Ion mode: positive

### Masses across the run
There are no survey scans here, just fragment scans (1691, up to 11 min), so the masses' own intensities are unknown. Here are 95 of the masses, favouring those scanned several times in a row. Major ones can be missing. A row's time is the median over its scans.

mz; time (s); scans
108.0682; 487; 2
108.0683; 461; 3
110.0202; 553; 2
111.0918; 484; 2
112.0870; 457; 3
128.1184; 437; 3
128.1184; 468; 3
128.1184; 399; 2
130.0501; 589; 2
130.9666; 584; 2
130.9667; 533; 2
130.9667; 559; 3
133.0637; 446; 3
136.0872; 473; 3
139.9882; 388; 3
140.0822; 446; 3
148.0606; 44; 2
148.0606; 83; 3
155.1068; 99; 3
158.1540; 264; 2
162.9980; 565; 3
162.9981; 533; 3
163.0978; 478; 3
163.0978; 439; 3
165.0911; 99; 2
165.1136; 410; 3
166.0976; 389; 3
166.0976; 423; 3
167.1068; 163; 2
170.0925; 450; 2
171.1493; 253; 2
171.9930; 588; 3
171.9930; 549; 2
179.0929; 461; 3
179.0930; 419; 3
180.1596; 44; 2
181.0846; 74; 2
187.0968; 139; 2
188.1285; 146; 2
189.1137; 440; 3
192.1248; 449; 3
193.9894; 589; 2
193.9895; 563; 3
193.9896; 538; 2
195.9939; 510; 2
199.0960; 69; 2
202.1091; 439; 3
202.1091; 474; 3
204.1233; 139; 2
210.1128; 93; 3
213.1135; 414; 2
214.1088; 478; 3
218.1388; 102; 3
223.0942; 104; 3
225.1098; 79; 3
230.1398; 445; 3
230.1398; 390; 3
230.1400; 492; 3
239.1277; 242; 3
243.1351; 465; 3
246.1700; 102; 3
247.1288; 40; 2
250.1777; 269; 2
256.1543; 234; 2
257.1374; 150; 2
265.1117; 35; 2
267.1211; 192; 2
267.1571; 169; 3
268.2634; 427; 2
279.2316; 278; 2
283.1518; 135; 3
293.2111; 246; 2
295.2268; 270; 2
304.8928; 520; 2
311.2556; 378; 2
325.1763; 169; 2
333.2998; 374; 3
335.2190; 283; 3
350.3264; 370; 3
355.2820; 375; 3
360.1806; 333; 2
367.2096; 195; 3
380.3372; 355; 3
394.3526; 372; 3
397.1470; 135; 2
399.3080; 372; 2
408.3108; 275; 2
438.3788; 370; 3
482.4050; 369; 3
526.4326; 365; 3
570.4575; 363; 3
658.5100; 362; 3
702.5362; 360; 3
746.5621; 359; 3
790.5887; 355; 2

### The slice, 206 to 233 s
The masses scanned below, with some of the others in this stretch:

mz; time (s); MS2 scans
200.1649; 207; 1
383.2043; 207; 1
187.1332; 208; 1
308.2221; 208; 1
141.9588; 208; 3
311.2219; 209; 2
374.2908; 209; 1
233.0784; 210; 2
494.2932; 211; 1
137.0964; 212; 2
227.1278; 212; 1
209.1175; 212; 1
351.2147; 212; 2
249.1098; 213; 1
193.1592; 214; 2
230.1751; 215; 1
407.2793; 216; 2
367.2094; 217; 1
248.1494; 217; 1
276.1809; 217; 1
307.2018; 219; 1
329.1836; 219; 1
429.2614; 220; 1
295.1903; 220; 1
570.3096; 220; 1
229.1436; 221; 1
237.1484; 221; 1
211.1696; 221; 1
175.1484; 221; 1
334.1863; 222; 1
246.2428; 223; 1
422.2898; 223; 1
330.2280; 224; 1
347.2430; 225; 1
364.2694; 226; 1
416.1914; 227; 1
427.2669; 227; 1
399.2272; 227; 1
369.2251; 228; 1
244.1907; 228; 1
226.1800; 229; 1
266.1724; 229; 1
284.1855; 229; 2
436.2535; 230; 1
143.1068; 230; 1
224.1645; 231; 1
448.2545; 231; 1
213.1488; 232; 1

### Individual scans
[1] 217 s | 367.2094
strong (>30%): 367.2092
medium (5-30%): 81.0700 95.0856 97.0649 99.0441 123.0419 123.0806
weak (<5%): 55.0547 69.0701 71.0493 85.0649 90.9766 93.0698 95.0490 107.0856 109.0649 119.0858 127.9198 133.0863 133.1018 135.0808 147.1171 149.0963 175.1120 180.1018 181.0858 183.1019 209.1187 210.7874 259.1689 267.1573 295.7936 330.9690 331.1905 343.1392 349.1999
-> Neutral losses: H2O to 349.1999. Best ion formula, uncertain: C18H32NaO6+.

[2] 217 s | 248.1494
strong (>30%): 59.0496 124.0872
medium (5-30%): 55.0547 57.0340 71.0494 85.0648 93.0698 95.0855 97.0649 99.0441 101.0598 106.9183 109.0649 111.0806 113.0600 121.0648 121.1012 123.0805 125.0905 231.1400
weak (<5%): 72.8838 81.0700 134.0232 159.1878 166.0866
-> C11H22NO5+; most likely C11H18O5 as [M+NH4]+. No structure assigned. This scan alone may not settle the call.

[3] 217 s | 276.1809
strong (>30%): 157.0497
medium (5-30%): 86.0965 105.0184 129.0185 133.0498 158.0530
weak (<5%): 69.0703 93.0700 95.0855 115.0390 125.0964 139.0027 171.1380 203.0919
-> Best ion formula, uncertain: C13H26NO5+. This scan alone may not settle the call. Some main peaks are unassigned, so the spectrum may be mixed.

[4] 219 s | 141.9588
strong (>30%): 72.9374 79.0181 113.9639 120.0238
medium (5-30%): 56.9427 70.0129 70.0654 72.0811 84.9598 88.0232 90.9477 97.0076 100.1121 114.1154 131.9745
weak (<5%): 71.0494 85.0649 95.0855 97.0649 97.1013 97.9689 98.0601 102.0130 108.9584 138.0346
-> Probably not a sample metabolite as such: iron adduct ion, FeC3H4NO2+.

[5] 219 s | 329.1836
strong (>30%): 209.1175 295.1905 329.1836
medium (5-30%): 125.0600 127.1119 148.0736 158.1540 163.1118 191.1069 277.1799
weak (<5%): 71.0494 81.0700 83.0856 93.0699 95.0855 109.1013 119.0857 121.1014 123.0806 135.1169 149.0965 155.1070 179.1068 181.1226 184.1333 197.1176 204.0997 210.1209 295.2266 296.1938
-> Best ion formula, uncertain: C17H26N2NaO3+. This scan alone may not settle the call.

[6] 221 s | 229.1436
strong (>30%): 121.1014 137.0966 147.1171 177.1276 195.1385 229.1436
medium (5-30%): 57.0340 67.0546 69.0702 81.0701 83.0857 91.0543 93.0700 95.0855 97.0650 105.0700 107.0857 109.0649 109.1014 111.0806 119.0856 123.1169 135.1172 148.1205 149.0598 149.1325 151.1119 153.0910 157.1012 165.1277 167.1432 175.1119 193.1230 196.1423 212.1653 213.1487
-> Neutral losses: 3 H2O to 175.1119, CH2O2 + H2O to 165.1277. Assigned product ions: 147.1171 C11H15+, 121.1014 C9H13+. Ion formula C12H21O4+; adduct and structure open.

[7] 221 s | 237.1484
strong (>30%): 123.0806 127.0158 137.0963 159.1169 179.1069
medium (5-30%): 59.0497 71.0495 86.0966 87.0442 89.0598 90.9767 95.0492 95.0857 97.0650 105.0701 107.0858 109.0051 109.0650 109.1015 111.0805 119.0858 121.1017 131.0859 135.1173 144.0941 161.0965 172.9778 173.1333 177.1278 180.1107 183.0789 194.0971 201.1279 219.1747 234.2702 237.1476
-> Neutral losses: C2H4O2 to 177.1278. C14H21O3+; most likely C14H20O3 as [M+H]+. No structure assigned. This scan alone may not settle the call.
Possible structures for C14H20O3 [M+H]+ (probability): CC(=O)C=C(C)C12OOC(C=C1C)CC2(C)C (39%); CC(=O)C=C(C)C12OC1(C)C1OC1CC2(C)C (12%); CC(=O)C=C(C)C1(O)C(C)=CC(=O)CC1(C)C (10%); 4-[5-(4-oxopentan-2-yl)furan-2-yl]pentan-2-one, CC(=O)CC(C)c1ccc(C(C)CC(C)=O)o1 (9%); other (30%)

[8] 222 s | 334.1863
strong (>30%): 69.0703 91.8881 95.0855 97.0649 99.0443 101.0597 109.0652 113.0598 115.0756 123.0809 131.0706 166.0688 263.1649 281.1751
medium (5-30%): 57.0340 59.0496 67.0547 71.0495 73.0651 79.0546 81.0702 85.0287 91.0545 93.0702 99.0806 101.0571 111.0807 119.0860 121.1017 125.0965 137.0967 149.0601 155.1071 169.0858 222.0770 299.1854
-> Fragment formulas: 113.0598 C6H9O2+, 101.0597 C5H9O2+, 97.0649 C6H9O+, 95.0855 C7H11+. C15H28NO7+; most likely C15H24O7 as [M+NH4]+. No structure assigned.
Possible structures for C15H24O7 [M+NH4]+ (probability): CC1(C)OCC(C2OC(C)(C)OC2C2OC(C)(C)OC2=O)O1 (11%); other (89%)

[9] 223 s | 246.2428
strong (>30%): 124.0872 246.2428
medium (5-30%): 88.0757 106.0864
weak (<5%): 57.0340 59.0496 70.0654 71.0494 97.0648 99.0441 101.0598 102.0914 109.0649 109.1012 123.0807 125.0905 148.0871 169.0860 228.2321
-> Neutral losses: H2O to 228.2321. Ion formula C14H32NO2+; adduct and structure open.

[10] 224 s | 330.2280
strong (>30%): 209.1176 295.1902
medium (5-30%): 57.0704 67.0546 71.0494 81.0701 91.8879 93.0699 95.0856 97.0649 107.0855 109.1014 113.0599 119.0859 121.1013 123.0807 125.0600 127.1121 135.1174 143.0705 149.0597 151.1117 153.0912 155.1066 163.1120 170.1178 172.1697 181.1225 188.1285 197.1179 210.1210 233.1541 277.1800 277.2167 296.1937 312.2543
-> Neutral losses: H2O + NH3 to 295.1902. Assigned product ions: 295.1902 C17H27O4+, 149.0597 C9H9O2+, 95.0856 C7H11+. Ion formula C17H32NO5+; adduct and structure open.

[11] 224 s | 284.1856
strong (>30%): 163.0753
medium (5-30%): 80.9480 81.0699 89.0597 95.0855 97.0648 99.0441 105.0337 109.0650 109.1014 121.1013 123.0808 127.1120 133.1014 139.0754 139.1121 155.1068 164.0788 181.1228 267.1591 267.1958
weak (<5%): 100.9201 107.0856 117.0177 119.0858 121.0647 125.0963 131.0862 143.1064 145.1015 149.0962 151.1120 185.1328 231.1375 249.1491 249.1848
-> C15H26NO4+; most likely C15H22O4 as [M+NH4]+. No structure assigned. Some main peaks are unassigned, so the spectrum may be mixed.

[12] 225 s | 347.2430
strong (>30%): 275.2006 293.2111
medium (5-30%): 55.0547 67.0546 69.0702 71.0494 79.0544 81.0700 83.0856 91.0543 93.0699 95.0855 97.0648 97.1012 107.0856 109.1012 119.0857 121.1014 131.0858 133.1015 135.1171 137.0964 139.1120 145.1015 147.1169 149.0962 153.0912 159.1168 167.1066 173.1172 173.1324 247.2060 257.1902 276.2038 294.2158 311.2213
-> Neutral losses: 3 H2O to 293.2111. Fragments: 293.2111 C18H29O3+, 275.2006 C18H27O2+, 95.0855 C7H11+. C18H35O6+; most likely C18H34O6 as [M+H]+. No structure assigned. Class: Fatty Acyls.

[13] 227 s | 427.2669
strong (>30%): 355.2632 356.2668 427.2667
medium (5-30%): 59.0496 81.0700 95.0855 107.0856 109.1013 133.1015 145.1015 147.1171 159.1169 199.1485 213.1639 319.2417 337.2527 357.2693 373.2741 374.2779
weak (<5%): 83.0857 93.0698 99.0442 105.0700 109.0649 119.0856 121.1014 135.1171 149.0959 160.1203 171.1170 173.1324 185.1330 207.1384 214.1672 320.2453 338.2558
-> Ion formula C21H40NaO7+; adduct and structure open. Another ion of the same compound would help confirm this.

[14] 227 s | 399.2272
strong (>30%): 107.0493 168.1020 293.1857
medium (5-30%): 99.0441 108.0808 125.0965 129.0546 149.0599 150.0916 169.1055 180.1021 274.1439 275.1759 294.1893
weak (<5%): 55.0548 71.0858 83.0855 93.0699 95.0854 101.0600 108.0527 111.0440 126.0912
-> C23H31N2O4+; most likely C23H30N2O4 as [M+H]+. No structure assigned.

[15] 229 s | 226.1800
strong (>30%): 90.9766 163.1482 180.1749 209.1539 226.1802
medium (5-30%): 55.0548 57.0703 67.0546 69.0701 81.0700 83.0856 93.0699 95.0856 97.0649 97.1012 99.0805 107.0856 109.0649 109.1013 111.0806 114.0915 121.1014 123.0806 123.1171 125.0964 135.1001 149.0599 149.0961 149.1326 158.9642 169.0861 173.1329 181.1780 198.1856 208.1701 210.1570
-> Neutral losses: NH3 to 209.1539, H2O to 208.1701, CH2O2 to 180.1749. Assigned ions: 209.1539 C13H21O2+, 180.1749 C12H22N+, 163.1482 C12H19+, 121.1014 C9H13+, 95.0856 C7H11+, 81.0700 C6H9+. Best ion formula, uncertain: C13H24NO2+.

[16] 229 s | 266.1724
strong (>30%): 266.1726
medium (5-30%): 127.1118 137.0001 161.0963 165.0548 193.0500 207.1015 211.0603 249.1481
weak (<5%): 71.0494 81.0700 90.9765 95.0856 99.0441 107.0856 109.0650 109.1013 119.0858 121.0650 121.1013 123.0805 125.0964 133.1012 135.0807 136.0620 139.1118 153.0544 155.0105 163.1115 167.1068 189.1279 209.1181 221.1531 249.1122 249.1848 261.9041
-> By mass alone: 139.1118 C9H15O+, 127.1118 C8H15O+, 125.0964 C8H13O+, 95.0856 C7H11+, 81.0700 C6H9+.

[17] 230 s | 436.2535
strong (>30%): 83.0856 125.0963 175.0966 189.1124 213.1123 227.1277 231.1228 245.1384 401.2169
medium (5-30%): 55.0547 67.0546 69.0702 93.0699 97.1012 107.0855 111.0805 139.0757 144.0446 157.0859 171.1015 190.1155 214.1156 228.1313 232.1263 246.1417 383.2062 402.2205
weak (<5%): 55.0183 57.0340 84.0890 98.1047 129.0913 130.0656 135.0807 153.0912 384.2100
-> Neutral losses: H2O + NH3 to 401.2169. Assigned product ions: 401.2169 C20H33O8+, 245.1384 C12H21O5+, 231.1228 C11H19O5+, 227.1277 C12H19O4+, 213.1123 C11H17O4+, 125.0963 C8H13O+. Best ion formula, uncertain: C20H38NO9+.

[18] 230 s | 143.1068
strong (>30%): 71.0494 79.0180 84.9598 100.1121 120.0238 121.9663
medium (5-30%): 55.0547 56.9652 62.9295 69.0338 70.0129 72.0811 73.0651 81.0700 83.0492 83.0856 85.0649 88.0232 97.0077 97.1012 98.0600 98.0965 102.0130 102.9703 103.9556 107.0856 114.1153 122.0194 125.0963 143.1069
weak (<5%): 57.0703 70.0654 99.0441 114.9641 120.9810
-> Neutral losses: H2O to 125.0963, 2 H2O to 107.0856, CH2O2 to 97.1012. Assigned product ions: 107.0856 C8H11+, 71.0494 C4H7O+. Best ion formula, uncertain: C8H15O2+. Some main peaks are unassigned, so the spectrum may be mixed.

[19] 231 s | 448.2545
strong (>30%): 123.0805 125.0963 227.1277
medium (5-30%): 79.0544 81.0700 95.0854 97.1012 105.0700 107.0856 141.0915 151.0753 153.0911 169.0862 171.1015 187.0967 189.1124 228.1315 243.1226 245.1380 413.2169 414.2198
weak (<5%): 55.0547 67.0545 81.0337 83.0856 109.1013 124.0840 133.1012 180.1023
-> Neutral losses: H2O + NH3 to 413.2169. Assigned ions: 227.1277 C12H19O4+, 125.0963 C8H13O+, 123.0805 C8H11O+. Best ion formula, uncertain: C21H38NO9+.

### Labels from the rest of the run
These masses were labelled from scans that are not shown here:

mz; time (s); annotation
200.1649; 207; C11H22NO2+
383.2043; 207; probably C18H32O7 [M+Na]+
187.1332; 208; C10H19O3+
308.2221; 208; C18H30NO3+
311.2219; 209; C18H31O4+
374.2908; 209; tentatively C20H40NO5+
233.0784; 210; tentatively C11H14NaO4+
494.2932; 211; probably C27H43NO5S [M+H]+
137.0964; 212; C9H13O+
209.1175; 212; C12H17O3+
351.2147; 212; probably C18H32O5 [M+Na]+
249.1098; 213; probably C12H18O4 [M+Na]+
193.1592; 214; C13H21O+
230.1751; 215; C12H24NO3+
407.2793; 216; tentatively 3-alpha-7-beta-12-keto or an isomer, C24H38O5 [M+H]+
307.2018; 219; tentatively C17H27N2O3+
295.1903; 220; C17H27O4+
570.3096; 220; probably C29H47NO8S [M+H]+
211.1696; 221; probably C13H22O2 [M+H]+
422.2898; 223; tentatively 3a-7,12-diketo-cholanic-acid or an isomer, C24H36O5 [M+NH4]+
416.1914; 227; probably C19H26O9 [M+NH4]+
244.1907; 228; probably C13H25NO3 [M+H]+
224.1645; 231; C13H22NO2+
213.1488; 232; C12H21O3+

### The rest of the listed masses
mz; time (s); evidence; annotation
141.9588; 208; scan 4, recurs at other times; probably an iron adduct ion (perhaps background, or a peak's tail)
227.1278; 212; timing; probably [M+H]+ of the molecule that gives 249.1098 (C12H18O4)
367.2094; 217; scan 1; tentatively C18H32NaO6+
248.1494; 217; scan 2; probably C11H18O5 [M+NH4]+
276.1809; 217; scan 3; tentatively C13H26NO5+ (the spectrum may be mixed)
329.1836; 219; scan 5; tentatively C17H26N2NaO3+
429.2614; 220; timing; probably [M+Na]+ of the molecule that gives 407.2793 (tentatively 3-alpha-7-beta-12-keto or an isomer)
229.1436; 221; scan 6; C12H21O4+
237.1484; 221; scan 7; probably C14H20O3 [M+H]+
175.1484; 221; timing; probably [M+H-2H2O]+ of the molecule that gives 211.1696 (C13H22O2)
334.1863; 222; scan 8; probably C15H24O7 [M+NH4]+
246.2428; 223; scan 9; probably C14H32NO2+
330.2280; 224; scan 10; C17H32NO5+
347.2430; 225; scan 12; probably C18H34O6 [M+H]+
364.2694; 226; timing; probably [M+NH4]+ of the molecule that gives 347.2430 (C18H34O6)
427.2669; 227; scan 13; probably C21H40NaO7+
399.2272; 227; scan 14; probably C23H30N2O4 [M+H]+
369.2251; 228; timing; probably [M+Na]+ of the molecule that gives 347.2430 (C18H34O6)
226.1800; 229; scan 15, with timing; probably [M+H-H2O]+ of the molecule that gives 244.1907 (C13H25NO3)
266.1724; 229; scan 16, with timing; probably [M+Na]+ of the molecule that gives 244.1907 (C13H25NO3)
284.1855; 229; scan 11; probably C15H22O4 [M+NH4]+ (the spectrum may be mixed)
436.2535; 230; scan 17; tentatively C20H38NO9+
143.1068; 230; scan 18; tentatively C8H15O2+ (the spectrum may be mixed)
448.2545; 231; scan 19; tentatively C21H38NO9+

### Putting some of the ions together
- At 213 s, 2 masses probably come from one molecule, C12H18O4: 249.1098 [M+Na]+ and 227.1278 [M+H]+.
- At 216 s, 2 masses probably come from one molecule, tentatively 3-alpha-7-beta-12-keto or an isomer (C24H38O5): 407.2793 [M+H]+ and 429.2614 [M+Na]+.
- At 221 s, 2 masses probably come from one molecule, C13H22O2: 211.1696 [M+H]+ and 175.1484 [M+H-2H2O]+.
- At 225 s, 3 masses probably come from one molecule, C18H34O6: 347.2430 [M+H]+, 369.2251 [M+Na]+ and 364.2694 [M+NH4]+.
- At 228 s, 3 masses probably come from one molecule, C13H25NO3: 244.1907 [M+H]+, 266.1724 [M+Na]+ and 226.1800 [M+H-H2O]+.